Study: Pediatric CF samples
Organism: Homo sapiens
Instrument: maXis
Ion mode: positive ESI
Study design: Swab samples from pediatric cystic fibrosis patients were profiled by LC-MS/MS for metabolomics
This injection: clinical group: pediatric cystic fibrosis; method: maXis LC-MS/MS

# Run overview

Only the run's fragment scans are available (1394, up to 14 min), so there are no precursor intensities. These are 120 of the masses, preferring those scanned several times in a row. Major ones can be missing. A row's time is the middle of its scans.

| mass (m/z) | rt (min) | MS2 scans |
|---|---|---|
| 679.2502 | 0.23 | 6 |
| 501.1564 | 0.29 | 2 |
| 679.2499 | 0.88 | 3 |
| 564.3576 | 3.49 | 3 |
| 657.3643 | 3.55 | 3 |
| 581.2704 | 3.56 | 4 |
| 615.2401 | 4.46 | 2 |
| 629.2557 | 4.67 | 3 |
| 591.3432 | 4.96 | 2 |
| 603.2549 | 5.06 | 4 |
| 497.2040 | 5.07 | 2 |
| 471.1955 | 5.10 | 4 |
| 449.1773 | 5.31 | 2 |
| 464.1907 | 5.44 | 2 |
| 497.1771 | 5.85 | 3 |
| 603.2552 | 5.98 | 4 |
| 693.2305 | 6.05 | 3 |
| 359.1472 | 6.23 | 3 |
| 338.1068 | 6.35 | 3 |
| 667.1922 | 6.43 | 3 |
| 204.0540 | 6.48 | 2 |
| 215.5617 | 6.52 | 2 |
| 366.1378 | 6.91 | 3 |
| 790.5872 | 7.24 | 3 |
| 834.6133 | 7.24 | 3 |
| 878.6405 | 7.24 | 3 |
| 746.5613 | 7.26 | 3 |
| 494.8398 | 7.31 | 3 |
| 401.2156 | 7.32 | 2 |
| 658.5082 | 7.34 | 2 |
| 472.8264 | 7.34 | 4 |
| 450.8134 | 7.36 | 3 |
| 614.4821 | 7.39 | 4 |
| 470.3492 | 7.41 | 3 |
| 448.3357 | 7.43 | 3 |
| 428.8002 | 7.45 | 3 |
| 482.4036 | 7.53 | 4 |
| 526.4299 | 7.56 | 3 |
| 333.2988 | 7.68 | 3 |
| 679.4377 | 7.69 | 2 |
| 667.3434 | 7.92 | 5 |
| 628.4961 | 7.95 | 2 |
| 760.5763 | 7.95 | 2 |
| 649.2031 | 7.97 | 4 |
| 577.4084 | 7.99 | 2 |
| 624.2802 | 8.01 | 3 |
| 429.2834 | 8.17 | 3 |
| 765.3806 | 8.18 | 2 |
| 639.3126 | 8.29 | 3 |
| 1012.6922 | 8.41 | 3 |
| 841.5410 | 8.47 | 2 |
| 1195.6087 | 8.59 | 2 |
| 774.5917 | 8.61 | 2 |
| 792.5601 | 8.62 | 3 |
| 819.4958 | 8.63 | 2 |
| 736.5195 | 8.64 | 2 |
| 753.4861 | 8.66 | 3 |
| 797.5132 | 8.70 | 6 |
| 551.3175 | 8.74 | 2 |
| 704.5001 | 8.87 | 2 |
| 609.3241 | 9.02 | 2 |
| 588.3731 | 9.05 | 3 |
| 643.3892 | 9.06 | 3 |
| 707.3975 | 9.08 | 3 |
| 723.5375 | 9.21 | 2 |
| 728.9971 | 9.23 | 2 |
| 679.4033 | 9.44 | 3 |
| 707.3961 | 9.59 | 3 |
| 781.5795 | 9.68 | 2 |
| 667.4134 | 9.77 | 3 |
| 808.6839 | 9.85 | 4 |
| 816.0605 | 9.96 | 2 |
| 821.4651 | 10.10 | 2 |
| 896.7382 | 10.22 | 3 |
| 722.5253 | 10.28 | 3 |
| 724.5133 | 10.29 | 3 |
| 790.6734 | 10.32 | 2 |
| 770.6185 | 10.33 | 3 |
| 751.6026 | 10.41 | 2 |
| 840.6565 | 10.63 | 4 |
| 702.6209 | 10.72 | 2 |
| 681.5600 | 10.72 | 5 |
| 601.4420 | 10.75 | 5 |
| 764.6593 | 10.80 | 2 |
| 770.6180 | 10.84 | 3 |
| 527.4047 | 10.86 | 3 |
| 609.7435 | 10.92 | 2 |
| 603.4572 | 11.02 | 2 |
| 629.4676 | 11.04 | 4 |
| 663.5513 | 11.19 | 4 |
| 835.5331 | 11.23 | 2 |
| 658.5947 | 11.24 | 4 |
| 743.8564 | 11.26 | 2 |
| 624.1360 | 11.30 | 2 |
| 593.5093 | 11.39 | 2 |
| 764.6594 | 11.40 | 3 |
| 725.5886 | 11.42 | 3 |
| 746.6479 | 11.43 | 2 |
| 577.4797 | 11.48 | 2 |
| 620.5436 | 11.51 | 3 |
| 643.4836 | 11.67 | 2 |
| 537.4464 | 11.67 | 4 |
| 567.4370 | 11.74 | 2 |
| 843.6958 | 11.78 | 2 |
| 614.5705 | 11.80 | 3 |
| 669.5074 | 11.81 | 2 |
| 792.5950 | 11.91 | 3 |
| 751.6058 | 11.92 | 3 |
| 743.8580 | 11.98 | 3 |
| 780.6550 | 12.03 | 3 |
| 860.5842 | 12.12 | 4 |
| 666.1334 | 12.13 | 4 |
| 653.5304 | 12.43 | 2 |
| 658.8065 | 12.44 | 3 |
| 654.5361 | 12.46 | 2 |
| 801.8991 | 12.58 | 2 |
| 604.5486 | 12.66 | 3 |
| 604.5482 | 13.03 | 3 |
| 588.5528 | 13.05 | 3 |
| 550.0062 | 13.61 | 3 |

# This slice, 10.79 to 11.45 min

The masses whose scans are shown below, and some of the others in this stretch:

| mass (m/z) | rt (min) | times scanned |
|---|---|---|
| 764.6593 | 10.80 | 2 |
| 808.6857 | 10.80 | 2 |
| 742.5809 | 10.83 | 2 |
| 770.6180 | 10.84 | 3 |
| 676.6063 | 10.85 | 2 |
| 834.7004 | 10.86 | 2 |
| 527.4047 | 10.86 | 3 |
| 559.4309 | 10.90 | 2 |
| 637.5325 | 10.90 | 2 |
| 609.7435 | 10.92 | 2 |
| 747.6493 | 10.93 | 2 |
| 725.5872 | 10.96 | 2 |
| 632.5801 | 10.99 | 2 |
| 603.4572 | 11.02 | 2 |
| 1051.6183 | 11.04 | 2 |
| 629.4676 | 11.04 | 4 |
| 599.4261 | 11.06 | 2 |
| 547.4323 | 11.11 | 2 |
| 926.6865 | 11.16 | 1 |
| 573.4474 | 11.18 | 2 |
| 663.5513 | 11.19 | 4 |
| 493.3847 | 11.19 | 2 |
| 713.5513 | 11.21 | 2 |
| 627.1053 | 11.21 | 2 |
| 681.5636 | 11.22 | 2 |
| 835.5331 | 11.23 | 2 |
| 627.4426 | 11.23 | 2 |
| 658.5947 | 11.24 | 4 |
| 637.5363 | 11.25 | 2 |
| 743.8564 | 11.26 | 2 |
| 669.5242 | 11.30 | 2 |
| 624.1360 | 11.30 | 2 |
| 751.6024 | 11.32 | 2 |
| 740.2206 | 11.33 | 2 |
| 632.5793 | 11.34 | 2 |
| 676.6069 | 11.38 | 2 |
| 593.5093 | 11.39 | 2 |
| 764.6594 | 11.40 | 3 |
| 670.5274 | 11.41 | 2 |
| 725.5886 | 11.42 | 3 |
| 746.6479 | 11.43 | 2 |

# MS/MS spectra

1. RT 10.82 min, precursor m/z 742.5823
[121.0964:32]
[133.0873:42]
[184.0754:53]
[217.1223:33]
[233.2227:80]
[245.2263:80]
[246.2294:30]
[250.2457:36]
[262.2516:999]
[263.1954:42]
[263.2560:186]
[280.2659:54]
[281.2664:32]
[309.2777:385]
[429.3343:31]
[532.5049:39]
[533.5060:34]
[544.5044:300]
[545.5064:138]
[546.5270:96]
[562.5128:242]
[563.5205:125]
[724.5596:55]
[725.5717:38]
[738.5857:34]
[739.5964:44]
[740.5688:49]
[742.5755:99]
Ion C42H80NO9+, likely [M+H]+ of C42H79NO9; structure open. Likely class: Sphingolipids.
Assigned peaks:
184.0754: C12H10NO+
245.2263: C18H29+
262.2516: C18H32N+
309.2777: C20H37O2+

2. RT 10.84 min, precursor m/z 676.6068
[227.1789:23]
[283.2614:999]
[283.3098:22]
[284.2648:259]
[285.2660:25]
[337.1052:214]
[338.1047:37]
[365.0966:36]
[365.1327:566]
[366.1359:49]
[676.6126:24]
Likely CCCCCCCCCCCCCCCC(=O)OCCOCCOCCOCCOCCOCCCCCCCCCCCCC or a close isomer (C39H78O7, [M+NH4]+).

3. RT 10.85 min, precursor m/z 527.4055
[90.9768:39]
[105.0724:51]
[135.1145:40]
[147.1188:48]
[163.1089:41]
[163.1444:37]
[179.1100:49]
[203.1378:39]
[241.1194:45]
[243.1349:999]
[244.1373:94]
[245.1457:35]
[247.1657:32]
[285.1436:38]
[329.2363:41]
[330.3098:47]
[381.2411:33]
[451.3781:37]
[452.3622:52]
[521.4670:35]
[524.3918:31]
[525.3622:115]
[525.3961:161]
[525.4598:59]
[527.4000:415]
Best ion formula, uncertain: C32H56NaO4+. This ion alone may not settle the call.
Assigned peaks:
163.1089: C9H16NaO+
241.1194: C14H18NaO2+
243.1349: C14H20NaO2+

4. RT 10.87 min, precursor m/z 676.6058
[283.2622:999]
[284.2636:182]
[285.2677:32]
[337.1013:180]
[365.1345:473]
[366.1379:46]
Likely CCCCCCCCCCCCCCCC(=O)OCCOCCOCCOCCOCCOCCCCCCCCCCCCC or a close isomer (C39H78O7, [M+NH4]+).
Assigned peaks:
283.2622: C18H35O2+

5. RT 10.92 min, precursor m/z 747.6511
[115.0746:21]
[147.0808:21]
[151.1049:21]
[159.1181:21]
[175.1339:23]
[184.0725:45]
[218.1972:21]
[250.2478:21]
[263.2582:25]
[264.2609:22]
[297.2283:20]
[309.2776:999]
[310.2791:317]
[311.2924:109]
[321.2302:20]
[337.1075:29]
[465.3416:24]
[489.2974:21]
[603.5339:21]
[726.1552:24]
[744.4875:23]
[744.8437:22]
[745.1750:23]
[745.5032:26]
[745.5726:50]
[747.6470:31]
Ranked ion formulas (unconfirmed): C46H88N2O3P+, score 0.08. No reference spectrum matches.

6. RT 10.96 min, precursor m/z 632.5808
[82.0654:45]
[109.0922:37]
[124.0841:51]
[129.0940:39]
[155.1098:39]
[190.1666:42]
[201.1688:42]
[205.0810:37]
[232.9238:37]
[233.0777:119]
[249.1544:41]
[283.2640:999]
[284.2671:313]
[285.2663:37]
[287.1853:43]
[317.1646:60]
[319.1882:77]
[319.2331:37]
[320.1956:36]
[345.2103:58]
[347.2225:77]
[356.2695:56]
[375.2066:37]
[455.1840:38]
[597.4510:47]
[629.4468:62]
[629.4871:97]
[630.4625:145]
The ion is C37H78NO6+. A better scan would help confirm this.

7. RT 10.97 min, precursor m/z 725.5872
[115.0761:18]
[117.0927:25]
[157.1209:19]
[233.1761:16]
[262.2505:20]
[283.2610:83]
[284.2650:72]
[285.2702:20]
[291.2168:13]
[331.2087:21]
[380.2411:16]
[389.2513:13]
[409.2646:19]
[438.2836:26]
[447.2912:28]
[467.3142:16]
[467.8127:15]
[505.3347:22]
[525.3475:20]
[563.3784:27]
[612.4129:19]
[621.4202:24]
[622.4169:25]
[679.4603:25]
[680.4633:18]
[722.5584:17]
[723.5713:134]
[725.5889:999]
Best ion formula, uncertain: C41H82NaO8+. This ion alone may not settle the call.

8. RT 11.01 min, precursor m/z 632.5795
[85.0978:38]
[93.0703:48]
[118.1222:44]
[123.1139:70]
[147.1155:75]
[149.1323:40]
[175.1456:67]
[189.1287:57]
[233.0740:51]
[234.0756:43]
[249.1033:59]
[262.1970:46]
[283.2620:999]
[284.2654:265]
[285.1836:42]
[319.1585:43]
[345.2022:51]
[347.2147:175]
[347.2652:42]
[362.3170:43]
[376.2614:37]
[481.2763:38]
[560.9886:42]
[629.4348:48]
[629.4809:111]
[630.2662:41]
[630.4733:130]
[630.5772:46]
Ion C37H78NO6+, likely [M+NH4]+ of C37H74O6; structure open. Likely class: Fatty Acyls. A better scan would help confirm this.
Assigned peaks:
93.0703: C7H9+
147.1155: C11H15+
149.1323: C11H17+
283.2620: C18H35O2+
Candidates for C37H74O6 [M+NH4]+, with the chance of each:
CCCCCCCCCCCCCCCC(=O)OCCOCCOCCOCCOCCCCCCCCCCCCC (45%)
something else (55%)

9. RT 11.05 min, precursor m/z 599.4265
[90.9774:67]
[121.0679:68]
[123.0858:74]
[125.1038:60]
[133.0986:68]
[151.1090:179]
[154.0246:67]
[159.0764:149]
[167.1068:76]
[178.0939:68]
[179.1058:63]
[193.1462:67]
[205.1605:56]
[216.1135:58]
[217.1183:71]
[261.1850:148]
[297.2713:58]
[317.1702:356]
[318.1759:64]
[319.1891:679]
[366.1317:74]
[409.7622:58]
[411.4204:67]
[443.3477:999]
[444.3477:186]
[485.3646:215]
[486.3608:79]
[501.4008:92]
Low-mass fragments fit 167.1068 C10H15O2+. No confident formula. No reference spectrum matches.

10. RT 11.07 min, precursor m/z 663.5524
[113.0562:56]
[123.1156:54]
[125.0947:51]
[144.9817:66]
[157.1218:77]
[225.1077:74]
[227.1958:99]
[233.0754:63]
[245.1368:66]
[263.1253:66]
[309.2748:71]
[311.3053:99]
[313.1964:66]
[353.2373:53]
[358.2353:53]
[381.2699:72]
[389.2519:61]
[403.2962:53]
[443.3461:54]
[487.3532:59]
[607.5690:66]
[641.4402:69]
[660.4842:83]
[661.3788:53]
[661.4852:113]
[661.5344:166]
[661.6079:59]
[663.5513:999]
Best ion formula, uncertain: C41H75O6+. A better scan would help confirm this.

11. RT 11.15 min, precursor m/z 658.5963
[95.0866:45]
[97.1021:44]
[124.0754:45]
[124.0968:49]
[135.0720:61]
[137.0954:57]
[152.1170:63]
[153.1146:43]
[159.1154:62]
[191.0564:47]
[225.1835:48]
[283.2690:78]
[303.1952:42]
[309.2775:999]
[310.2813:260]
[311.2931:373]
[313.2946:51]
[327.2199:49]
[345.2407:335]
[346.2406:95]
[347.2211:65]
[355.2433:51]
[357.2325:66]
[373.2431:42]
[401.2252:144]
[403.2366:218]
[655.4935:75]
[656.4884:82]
Ranked ion formulas (unconfirmed): C39H80NO6+, score 0.59. If right, neutral C39H76O6, [M+NH4]+. Under C39H80NO6+: peaks explained: 311.2931 C20H39O2+, 309.2775 C20H37O2+, 225.1835 C14H25O2+, 159.1154 C12H15+, 137.0954 C9H13O+. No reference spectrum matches.

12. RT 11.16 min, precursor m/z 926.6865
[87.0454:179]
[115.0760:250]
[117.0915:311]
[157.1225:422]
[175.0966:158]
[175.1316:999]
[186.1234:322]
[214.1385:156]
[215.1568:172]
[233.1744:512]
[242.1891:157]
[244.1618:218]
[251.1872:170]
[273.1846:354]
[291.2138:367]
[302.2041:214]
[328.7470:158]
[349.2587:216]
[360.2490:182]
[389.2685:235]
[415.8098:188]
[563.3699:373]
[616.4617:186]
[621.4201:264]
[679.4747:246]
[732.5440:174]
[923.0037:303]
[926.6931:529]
Low-mass fragments fit 157.1225 C9H17O2+, 117.0915 C6H13O2+. No confident formula. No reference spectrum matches.

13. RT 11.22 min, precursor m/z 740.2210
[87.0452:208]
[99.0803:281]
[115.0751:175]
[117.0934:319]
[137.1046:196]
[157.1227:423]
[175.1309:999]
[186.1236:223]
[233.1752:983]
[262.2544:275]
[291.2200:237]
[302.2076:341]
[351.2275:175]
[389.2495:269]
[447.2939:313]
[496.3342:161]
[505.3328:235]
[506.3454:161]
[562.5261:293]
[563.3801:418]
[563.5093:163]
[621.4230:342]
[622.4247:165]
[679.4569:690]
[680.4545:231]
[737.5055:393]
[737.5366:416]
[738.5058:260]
Low-mass fragments fit 157.1227 C9H17O2+, 115.0751 C6H11O2+, 99.0803 C6H11O+. No confident formula. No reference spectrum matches.

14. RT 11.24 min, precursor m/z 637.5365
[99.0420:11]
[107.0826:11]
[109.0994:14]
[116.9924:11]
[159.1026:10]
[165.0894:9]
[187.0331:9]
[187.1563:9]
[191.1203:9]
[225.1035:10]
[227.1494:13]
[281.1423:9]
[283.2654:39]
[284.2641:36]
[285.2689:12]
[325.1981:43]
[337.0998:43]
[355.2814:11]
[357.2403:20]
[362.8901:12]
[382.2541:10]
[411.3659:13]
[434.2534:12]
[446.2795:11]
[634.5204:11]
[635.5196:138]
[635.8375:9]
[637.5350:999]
Best ion formula, uncertain: C39H73O6+.

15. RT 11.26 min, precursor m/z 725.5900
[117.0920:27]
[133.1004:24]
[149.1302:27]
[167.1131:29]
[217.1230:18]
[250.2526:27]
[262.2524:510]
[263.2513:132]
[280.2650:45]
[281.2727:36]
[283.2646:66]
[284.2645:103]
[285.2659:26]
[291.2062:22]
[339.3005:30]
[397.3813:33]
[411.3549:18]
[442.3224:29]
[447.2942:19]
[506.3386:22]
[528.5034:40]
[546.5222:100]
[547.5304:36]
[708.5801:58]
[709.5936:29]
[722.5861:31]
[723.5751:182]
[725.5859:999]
Best ion formula, uncertain: C41H82NaO8+. This ion alone may not settle the call.

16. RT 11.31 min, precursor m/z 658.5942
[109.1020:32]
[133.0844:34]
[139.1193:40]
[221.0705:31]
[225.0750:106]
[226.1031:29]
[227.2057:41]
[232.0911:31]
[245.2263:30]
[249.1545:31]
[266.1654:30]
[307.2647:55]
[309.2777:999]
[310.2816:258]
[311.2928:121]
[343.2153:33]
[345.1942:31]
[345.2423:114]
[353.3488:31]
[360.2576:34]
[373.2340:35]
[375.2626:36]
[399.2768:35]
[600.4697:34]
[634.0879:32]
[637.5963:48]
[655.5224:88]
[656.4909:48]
Ranked ion formulas (unconfirmed): C39H80NO6+, score 0.32. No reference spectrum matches.

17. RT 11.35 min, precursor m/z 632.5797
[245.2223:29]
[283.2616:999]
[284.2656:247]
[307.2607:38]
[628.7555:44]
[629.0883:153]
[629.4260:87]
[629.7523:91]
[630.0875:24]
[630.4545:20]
Ion C37H78NO6+, likely [M+NH4]+ of C37H74O6; structure open. Likely class: Fatty Acyls.
Assigned peaks:
283.2616: C18H35O2+

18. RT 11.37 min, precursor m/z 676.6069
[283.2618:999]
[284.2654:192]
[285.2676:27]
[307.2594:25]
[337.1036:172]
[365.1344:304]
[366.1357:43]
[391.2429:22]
Likely CCCCCCCCCCCCCCCC(=O)OCCOCCOCCOCCOCCOCCCCCCCCCCCCC or a close isomer (C39H78O7, [M+NH4]+).
Assigned peaks:
283.2618: C18H35O2+

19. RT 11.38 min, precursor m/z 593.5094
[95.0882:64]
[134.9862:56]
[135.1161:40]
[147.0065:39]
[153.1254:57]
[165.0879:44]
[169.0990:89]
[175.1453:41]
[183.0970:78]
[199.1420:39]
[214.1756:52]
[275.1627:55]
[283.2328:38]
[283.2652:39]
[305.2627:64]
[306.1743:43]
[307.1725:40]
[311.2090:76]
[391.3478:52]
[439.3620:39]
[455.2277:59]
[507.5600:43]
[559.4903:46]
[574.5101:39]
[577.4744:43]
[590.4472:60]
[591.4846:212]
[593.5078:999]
Best ion formula, uncertain: C35H70NaO5+. This ion alone may not settle the call.

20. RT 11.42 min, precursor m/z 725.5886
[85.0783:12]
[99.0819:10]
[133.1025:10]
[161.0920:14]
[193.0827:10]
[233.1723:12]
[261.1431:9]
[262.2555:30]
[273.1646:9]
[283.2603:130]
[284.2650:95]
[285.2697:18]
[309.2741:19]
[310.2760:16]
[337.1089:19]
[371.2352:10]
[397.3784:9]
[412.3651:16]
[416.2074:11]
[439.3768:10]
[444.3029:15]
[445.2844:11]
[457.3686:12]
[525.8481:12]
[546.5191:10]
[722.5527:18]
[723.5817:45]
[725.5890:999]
Best ion formula, uncertain: C41H82NaO8+. This ion alone may not settle the call.

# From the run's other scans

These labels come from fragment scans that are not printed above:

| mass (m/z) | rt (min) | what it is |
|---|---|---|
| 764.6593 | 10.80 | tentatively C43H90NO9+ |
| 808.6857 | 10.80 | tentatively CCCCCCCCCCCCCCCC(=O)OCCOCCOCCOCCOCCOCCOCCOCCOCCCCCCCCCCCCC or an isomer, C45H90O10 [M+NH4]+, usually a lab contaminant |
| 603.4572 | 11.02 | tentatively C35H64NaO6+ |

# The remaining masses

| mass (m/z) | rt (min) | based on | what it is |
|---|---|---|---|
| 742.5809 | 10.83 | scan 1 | probably C42H79NO9 [M+H]+ |
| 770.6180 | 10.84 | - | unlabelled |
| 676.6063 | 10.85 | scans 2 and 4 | likely CCCCCCCCCCCCCCCC(=O)OCCOCCOCCOCCOCCOCCCCCCCCCCCCC or an isomer, C39H78O7 [M+NH4]+, usually a lab contaminant |
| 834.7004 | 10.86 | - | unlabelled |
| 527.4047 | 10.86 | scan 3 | tentatively C32H56NaO4+ |
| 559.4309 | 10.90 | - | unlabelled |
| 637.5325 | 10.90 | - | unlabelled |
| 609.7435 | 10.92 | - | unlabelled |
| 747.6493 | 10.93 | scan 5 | unlabelled |
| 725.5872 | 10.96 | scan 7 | tentatively C41H82NaO8+ |
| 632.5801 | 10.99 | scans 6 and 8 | probably C37H74O6 [M+NH4]+ |
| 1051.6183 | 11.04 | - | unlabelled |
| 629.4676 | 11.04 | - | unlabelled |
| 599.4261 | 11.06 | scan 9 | unlabelled |
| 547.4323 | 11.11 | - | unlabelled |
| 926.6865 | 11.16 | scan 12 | unlabelled |
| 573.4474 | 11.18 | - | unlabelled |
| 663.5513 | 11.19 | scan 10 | tentatively C41H75O6+ |
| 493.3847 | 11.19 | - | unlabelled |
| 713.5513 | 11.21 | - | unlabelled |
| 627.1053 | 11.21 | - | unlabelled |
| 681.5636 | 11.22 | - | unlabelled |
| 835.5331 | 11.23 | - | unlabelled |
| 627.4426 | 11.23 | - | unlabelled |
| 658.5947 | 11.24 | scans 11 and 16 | unlabelled |
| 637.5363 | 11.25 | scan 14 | tentatively C39H73O6+ |
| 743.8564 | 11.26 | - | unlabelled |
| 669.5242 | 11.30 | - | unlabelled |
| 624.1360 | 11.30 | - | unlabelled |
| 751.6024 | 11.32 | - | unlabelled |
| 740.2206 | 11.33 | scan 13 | unlabelled |
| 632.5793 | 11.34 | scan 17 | probably C37H74O6 [M+NH4]+ |
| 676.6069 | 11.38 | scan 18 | likely CCCCCCCCCCCCCCCC(=O)OCCOCCOCCOCCOCCOCCCCCCCCCCCCC or an isomer, C39H78O7 [M+NH4]+, usually a lab contaminant |
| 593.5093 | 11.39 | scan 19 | tentatively C35H70NaO5+ |
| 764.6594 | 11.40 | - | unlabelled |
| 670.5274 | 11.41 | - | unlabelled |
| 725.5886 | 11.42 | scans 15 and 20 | tentatively C41H82NaO8+ |
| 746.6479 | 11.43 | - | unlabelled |